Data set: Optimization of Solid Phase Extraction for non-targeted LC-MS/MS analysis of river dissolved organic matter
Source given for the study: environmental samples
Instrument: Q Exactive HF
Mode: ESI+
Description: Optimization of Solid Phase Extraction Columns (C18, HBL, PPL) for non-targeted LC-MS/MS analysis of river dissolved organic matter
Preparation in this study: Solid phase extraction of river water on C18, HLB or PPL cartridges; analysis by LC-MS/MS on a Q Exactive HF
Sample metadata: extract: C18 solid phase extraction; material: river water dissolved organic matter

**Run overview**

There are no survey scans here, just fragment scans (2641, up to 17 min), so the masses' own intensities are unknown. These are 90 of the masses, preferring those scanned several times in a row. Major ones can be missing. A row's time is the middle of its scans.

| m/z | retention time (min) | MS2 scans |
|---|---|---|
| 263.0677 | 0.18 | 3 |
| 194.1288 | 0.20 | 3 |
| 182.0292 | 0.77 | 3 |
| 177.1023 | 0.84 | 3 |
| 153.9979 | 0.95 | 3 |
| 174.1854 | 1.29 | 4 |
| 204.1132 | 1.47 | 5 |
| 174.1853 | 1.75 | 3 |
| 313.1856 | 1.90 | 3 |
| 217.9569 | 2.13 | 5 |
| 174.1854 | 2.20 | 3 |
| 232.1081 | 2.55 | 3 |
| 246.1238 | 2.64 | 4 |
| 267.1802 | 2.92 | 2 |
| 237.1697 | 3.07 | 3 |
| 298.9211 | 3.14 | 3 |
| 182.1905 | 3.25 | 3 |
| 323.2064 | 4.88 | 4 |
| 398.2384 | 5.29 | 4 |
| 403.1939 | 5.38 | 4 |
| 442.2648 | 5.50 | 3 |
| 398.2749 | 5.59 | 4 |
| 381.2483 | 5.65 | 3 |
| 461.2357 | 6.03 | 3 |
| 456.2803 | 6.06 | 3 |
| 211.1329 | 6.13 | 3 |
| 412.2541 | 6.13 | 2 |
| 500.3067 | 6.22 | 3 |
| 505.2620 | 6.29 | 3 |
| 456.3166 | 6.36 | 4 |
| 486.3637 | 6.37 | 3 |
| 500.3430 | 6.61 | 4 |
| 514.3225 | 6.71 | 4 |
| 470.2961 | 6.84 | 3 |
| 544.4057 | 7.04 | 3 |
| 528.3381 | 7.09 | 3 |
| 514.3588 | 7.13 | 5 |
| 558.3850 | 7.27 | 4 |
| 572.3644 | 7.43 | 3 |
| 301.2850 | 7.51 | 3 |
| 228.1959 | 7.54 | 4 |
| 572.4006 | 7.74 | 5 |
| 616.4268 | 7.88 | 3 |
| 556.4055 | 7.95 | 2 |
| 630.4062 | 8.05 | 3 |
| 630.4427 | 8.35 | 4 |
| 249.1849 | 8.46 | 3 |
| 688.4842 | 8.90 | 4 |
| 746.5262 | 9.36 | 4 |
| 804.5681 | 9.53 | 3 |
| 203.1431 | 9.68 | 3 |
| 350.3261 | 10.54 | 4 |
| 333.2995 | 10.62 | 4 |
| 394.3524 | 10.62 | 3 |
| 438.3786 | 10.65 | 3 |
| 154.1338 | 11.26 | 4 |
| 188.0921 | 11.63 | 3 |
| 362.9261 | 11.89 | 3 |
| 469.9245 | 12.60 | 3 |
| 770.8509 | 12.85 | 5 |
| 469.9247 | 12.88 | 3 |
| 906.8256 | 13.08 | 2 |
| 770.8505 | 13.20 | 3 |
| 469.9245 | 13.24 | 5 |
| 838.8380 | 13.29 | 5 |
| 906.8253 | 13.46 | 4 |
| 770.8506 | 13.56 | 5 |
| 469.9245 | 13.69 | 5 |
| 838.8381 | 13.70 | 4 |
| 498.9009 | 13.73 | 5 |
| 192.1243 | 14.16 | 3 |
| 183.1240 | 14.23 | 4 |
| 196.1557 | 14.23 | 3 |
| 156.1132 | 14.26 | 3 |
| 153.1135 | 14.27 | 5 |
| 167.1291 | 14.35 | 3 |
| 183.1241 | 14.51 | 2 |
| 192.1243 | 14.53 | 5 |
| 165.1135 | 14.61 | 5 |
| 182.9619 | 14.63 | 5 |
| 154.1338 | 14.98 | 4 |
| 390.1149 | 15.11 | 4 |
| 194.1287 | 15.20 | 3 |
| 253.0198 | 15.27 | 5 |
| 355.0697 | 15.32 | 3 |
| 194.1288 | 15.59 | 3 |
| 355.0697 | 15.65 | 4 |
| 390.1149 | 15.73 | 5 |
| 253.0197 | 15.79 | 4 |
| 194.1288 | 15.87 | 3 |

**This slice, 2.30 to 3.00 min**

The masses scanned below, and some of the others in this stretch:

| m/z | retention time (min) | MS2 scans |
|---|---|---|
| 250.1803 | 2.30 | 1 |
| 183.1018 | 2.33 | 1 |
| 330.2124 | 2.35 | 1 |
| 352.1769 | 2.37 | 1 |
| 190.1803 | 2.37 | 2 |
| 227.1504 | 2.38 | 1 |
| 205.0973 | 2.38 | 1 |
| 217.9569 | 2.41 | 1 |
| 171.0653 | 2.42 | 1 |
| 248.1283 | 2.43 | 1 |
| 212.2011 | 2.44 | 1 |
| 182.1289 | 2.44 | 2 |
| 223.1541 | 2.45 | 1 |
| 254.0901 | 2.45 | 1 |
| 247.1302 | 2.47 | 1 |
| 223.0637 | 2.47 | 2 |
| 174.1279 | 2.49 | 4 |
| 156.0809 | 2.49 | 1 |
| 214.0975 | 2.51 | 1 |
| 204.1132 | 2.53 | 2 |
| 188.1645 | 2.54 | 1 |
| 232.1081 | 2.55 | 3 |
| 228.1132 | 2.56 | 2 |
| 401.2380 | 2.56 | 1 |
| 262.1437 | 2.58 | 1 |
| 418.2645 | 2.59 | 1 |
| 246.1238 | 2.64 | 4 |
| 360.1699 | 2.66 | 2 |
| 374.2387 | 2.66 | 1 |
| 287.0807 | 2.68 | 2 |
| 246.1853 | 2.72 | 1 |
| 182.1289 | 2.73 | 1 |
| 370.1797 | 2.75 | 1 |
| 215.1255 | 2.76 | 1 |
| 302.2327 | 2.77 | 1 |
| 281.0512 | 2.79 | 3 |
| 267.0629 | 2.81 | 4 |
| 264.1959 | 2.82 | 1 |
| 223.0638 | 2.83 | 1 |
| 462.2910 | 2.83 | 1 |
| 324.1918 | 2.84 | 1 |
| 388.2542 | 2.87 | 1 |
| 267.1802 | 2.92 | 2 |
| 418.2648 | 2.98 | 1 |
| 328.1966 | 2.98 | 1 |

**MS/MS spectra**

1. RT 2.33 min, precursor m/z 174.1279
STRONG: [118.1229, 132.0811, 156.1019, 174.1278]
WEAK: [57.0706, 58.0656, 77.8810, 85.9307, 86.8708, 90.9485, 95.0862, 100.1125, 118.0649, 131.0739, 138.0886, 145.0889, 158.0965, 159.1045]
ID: [M+H]+ of C12H15N; best candidate, uncertain: 2,2,4-Trimethyl-1,2-dihydroquinoline, CC1=CC(C)(C)Nc2ccccc21. Confidence 0.57.
Ranked candidates for C12H15N [M+H]+: 2,2,4-Trimethyl-1,2-dihydroquinoline, CC1=CC(C)(C)Nc2ccccc21: 57%; 3-(2-methylpropyl)-1H-indole, CC(C)Cc1c[nH]c2ccccc12: 7%; 3-butyl-1H-indole, CCCCc1c[nH]c2ccccc12: 4%; not listed: 32%
Annotated peaks: 57.0706 C4H9+; 58.0656 C3H8N+; 95.0862 C7H11+ loss of C5H5N; 118.0649 C8H8N+ loss of C4H8; 131.0739 C9H9N+•; 132.0811 C9H10N+ loss of C3H6; 145.0889 C10H11N+•; 158.0965 C11H12N+ loss of CH4; 159.1045 C11H13N+•; 174.1278 C12H16N+ precursor

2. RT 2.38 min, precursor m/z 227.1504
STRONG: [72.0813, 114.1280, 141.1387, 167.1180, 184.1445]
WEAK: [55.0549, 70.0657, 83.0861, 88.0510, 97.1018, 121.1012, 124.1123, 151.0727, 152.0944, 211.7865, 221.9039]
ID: Ion C10H19N4O2+, likely [M+H]+ of C10H18N4O2; structure open. Confidence 0.95.
Annotated peaks: 55.0549 C4H7+; 70.0657 C4H8N+; 72.0813 C4H10N+; 83.0861 C6H11+; 97.1018 C7H13+; 114.1280 C7H16N+; 124.1123 C8H14N+; 141.1387 C8H17N2+ loss of C2H2N2O2; 152.0944 C8H12N2O+•; 167.1180 C9H15N2O+ loss of CH4N2O; 184.1445 C9H18N3O+ loss of HNCO

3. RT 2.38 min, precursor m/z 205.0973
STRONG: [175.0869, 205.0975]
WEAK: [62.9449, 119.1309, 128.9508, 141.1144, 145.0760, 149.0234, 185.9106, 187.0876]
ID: Ion C11H13N2O2+, likely [M+H]+ of C11H12N2O2; structure open. Confidence 0.93.
Ranked candidates for C11H12N2O2 [M+H]+: 3-hydroxymethylantipyrine, Cn1c(CO)cc(=O)n1-c1ccccc1: 7%; Cn1c(CCO)nc(=O)c2ccccc21 (in silico): 3%; not listed: 90%
Annotated peaks: 145.0760 C9H9N2+ loss of C2H4O2; 175.0869 C10H11N2O+ loss of CH2O; 187.0876 C11H11N2O+ loss of H2O; 205.0975 C11H13N2O2+ precursor

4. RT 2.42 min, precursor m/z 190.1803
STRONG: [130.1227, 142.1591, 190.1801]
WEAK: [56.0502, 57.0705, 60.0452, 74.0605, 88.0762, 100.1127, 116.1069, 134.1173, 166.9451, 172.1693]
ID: Ion C10H24NO2+, likely [M+H]+ of C10H23NO2; structure open. Confidence 0.77. Likely class: Organonitrogen compounds.
Ranked candidates for C10H23NO2 [M+H]+: N-butyl-N-(2-hydroxyethyl)butan-1-amine oxide, CCCC[N+]([O-])(CCO)CCCC (in silico): 8%; 2-(dibutylamino)ethane-1,1-diol, CCCCN(CCCC)CC(O)O: 4%; not listed: 88%
Annotated peaks: 56.0502 C3H6N+; 74.0605 C3H8NO+; 88.0762 C4H10NO+; 100.1127 C6H14N+ loss of C4H10O2; 130.1227 C7H16NO+ loss of C3H8O; 142.1591 C9H20N+ loss of CH4O2; 172.1693 C10H22NO+ loss of H2O; 190.1801 C10H24NO2+ precursor

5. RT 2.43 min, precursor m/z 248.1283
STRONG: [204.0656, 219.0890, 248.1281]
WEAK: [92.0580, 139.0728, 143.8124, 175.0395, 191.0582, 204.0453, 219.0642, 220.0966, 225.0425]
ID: Ion C14H18NO3+, likely [M+H]+ of C14H17NO3; structure open. Confidence 0.90.
Ranked candidates for C14H17NO3 [M+H]+: 7-(diethylamino)-4-(hydroxymethyl)chromen-2-one, CCN(CC)c1ccc2c(CO)cc(=O)oc2c1: 12%; CCN(CC)c1ccc2c(C)cc(=O)oc2c1O (in silico): 6%; not listed: 82%
Annotated peaks: 204.0656 C11H10NO3+ loss of C3H8; 219.0890 C12H13NO3+•; 220.0966 C12H14NO3+ loss of C2H4; 248.1281 C14H18NO3+ precursor

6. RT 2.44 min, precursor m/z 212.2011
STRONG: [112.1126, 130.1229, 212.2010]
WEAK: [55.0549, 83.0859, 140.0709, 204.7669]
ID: Ion C13H26NO+, likely [M+H]+ of C13H25NO; structure open. Confidence 0.95.
Ranked candidates for C13H25NO [M+H]+: N-cyclohexyl-N-methylcyclohexanamine oxide, C[N+]([O-])(C1CCCCC1)C1CCCCC1 (in silico): 9%; 2-[cyclohexyl(methyl)amino]cyclohexan-1-ol, CN(C1CCCCC1)C1CCCCC1O: 7%; not listed: 84%
Annotated peaks: 55.0549 C4H7+; 83.0859 C6H11+; 112.1126 C7H14N+; 130.1229 C7H16NO+ loss of C6H10; 212.2010 C13H26NO+ precursor

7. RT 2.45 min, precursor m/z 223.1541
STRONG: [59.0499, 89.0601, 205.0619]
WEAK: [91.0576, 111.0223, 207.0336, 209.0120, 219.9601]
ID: Ion C10H23O5+, likely [M+H]+ of C10H22O5; structure open. Confidence 0.98. Likely class: Organooxygen compounds.
Ranked candidates for C10H22O5 [M+H]+: Tetraglyme, COCCOCCOCCOCCOC: 10%; not listed: 90%
Annotated peaks: 59.0499 C3H7O+; 89.0601 C4H9O2+

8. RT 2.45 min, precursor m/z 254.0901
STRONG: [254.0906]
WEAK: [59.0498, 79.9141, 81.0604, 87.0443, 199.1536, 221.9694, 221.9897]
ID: Composition C12H13N3NaO2+; not identified further. This ion alone may not settle the call.

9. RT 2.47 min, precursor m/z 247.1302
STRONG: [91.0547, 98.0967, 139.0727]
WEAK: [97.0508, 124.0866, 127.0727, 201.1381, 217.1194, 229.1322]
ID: By mass alone: 98.0967 C6H12N+, 91.0547 C7H7+.

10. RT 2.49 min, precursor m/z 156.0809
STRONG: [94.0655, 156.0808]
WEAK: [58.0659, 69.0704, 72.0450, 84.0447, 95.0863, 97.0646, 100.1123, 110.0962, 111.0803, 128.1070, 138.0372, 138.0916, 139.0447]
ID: No annotation.

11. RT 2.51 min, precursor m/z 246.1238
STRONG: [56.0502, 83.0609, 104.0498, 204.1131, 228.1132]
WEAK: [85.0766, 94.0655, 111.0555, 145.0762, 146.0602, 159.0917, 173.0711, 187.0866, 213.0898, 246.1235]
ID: C13H15N3O2, seen as [M+H]+. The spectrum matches 4-Acetamidoantipyrine, CC(=O)Nc1c(C)n(C)n(-c2ccccc2)c1=O (MSI level 2).
Annotated peaks: 56.0502 C3H6N+; 83.0609 C4H7N2+; 85.0766 C4H9N2+; 94.0655 C6H8N+; 104.0498 C7H6N+; 111.0555 C5H7N2O+; 145.0762 C9H9N2+; 146.0602 C9H8NO+; 159.0917 C10H11N2+ loss of C3H5NO2; 173.0711 C10H9N2O+ loss of C3H7NO; 187.0866 C11H11N2O+ (piece *c1c(C)n(C)n(-c2ccccc2)c1=O); 204.1131 C11H14N3O+ loss of C2H2O; 228.1132 C13H14N3O+ loss of H2O; 246.1235 C13H16N3O2+ precursor

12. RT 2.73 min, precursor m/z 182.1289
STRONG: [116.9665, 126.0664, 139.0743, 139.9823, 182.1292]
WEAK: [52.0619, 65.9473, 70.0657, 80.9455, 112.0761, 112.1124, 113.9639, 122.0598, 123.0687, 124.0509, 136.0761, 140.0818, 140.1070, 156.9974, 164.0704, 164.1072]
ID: Ion C9H16N3O+, likely [M+H]+ of C9H15N3O; structure open. Confidence 0.85.
Annotated peaks: 70.0657 C4H8N+; 112.0761 C6H10NO+ loss of C3H6N2; 112.1124 C7H14N+ loss of C2H2N2O; 122.0598 C7H8NO+ loss of C2H8N2; 124.0509 C5H6N3O+ loss of C4H10; 126.0664 C5H8N3O+ loss of C4H8; 136.0761 C8H10NO+ loss of CH6N2; 139.0743 C6H9N3O+•; 140.0818 C6H10N3O+ loss of C3H6; 140.1070 C8H14NO+ loss of CH2N2; 182.1292 C9H16N3O+ precursor

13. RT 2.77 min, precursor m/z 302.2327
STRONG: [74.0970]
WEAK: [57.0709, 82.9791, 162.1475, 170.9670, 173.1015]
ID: Tentative composition C16H32NO4+. Confidence 0.90.
Ranked candidates for C16H31NO4 [M+H]+: N-butyl-2-(6-methoxy-6-pentyldioxan-3-yl)acetamide, CCCCCC1(OC)CCC(CC(=O)NCCCC)OO1: 9%; N,N-diethyl-2-(6-methoxy-6-pentyldioxan-3-yl)acetamide, CCCCCC1(OC)CCC(CC(=O)N(CC)CC)OO1: 5%; not listed: 86%
Annotated peaks: 57.0709 C4H9+; 74.0970 C4H12N+

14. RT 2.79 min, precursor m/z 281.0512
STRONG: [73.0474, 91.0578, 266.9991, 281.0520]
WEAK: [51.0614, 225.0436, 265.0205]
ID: Reads as siloxane background ion. Confidence 0.95.

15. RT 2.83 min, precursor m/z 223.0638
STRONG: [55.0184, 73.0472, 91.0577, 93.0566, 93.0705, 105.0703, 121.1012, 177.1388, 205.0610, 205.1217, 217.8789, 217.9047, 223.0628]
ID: By mass alone: 105.0703 C8H9+.

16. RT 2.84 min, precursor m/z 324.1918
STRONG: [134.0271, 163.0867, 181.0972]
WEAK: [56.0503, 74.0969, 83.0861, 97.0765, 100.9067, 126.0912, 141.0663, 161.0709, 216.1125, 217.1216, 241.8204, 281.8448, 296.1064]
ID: Formula candidates: C16H26N3O4+ 0.83. If right, neutral C16H25N3O4, [M+H]+. If C16H26N3O4+: assigned ions: 181.0972 C9H13N2O2+, 163.0867 C9H11N2O+, 141.0663 C6H9N2O2+, 126.0912 C7H12NO+, 74.0969 C4H12N+, 56.0503 C3H6N+.

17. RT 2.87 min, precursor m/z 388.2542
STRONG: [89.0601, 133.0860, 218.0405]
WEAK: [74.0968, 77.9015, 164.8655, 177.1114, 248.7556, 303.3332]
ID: [M+NH4]+ of C16H34O9, probably Octaethylene glycol, OCCOCCOCCOCCOCCOCCOCCOCCO. Confidence 0.88.
Ranked candidates for C16H34O9 [M+NH4]+: Octaethylene glycol, OCCOCCOCCOCCOCCOCCOCCOCCO: 88%; not listed: 12%
Annotated peaks: 89.0601 C4H9O2+ (piece *CCOCCO); 133.0860 C6H13O3+ (piece *CCOCCOCCO); 177.1114 C8H17O4+ (piece *CCOCCOCCOCCO)

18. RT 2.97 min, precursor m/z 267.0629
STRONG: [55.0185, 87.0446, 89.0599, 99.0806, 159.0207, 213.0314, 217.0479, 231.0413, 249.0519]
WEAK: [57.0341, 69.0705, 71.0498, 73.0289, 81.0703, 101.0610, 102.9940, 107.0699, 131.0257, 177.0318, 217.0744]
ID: [M+H]+ of C9H15O7P; best candidate, uncertain: 3-[bis(2-carboxyethyl)phosphoryl]propanoic acid, O=C(O)CCP(=O)(CCC(=O)O)CCC(=O)O. Confidence 0.51.
Ranked candidates for C9H15O7P [M+H]+: 3-[bis(2-carboxyethyl)phosphoryl]propanoic acid, O=C(O)CCP(=O)(CCC(=O)O)CCC(=O)O: 51%; not listed: 49%
Annotated peaks: 55.0185 C3H3O+; 57.0341 C3H5O+; 69.0705 C5H9+; 71.0498 C4H7O+; 73.0289 C3H5O2+; 81.0703 C6H9+; 87.0446 C4H7O2+; 89.0599 C4H9O2+; 99.0806 C6H11O+; 107.0699 C4H11O3+; 159.0207 C6H8O3P+; 177.0318 C6H10O4P+ loss of C3H6O3; 213.0314 C9H10O4P+ loss of 3 H2O; 217.0479 C5H14O7P+ loss of C4H2; 231.0413 C9H12O5P+ loss of 2 H2O; 249.0519 C9H14O6P+ loss of H2O

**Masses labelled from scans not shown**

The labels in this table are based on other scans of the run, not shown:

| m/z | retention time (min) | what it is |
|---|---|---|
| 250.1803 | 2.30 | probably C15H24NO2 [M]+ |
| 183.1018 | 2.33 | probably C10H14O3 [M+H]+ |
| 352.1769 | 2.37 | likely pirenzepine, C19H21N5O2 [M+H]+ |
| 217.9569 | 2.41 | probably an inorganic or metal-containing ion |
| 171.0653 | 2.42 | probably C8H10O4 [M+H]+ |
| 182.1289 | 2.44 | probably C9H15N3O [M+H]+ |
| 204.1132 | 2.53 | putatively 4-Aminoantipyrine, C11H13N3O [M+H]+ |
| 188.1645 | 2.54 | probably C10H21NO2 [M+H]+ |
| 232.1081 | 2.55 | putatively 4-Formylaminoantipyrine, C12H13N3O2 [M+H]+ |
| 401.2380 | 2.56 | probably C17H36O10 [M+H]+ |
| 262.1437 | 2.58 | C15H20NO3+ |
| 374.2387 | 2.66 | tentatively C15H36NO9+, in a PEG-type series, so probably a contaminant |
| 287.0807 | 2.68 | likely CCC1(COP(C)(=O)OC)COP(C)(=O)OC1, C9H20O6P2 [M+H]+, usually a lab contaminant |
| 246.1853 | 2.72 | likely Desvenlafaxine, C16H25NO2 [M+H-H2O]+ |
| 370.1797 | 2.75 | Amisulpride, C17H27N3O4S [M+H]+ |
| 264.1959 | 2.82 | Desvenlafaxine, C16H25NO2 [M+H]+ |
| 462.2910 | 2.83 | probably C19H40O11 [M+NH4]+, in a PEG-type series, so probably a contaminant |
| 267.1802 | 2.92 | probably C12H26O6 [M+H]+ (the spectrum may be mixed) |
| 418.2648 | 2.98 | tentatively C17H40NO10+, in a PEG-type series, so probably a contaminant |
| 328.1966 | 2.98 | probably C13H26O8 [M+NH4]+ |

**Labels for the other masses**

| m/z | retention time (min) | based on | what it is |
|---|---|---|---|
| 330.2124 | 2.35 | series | likely an ethoxylated polymer, in a series 44.026 Da apart in neutral mass |
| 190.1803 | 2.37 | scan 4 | probably C10H23NO2 [M+H]+ |
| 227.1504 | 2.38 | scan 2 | probably C10H18N4O2 [M+H]+ |
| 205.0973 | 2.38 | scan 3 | probably C11H12N2O2 [M+H]+ |
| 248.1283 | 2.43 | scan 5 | probably C14H17NO3 [M+H]+ |
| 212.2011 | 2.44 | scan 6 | probably C13H25NO [M+H]+ |
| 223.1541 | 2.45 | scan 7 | probably C10H22O5 [M+H]+ |
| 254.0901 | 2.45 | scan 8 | probably C12H13N3NaO2+ |
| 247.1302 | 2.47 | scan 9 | unassigned |
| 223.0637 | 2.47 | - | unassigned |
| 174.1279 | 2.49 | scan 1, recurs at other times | tentatively 2,2,4-Trimethyl-1,2-dihydroquinoline, C12H15N [M+H]+, usually a lab contaminant (perhaps background, or a peak's tail) |
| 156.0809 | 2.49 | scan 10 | unassigned |
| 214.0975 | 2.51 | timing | probably [M+H-H2O]+ of the molecule that gives 232.1081 (putatively 4-Formylaminoantipyrine) |
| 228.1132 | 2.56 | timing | probably [M+H-H2O]+ of the molecule that gives 246.1238 (putatively 4-Acetamidoantipyrine) |
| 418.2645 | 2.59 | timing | probably [M+NH4]+ of the molecule that gives 401.2380 (C17H36O10) |
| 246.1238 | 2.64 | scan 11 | putatively 4-Acetamidoantipyrine, C13H15N3O2 [M+H]+ |
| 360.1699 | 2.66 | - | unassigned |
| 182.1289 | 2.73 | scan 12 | probably C9H15N3O [M+H]+ |
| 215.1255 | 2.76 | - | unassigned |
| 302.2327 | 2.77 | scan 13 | tentatively C16H32NO4+ |
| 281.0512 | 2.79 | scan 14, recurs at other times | probably a siloxane background ion (perhaps background, or a peak's tail) |
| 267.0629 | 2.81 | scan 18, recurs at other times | tentatively 3-[bis(2-carboxyethyl)phosphoryl]propanoic acid, C9H15O7P [M+H]+ (perhaps background, or a peak's tail) |
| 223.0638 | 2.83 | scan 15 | unassigned |
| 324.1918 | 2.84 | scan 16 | unassigned |
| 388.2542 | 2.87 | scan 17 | likely Octaethylene glycol, C16H34O9 [M+NH4]+, usually a lab contaminant |

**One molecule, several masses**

- At 2.55 min, 2 masses probably come from one molecule, putatively 4-Formylaminoantipyrine (C12H13N3O2): 232.1081 [M+H]+ and 214.0975 [M+H-H2O]+.
- At 2.56 min, 2 masses probably come from one molecule, C17H36O10: 401.2380 [M+H]+ and 418.2645 [M+NH4]+.
- At 2.64 min, 2 masses probably come from one molecule, putatively 4-Acetamidoantipyrine (C13H15N3O2): 246.1238 [M+H]+ and 228.1132 [M+H-H2O]+.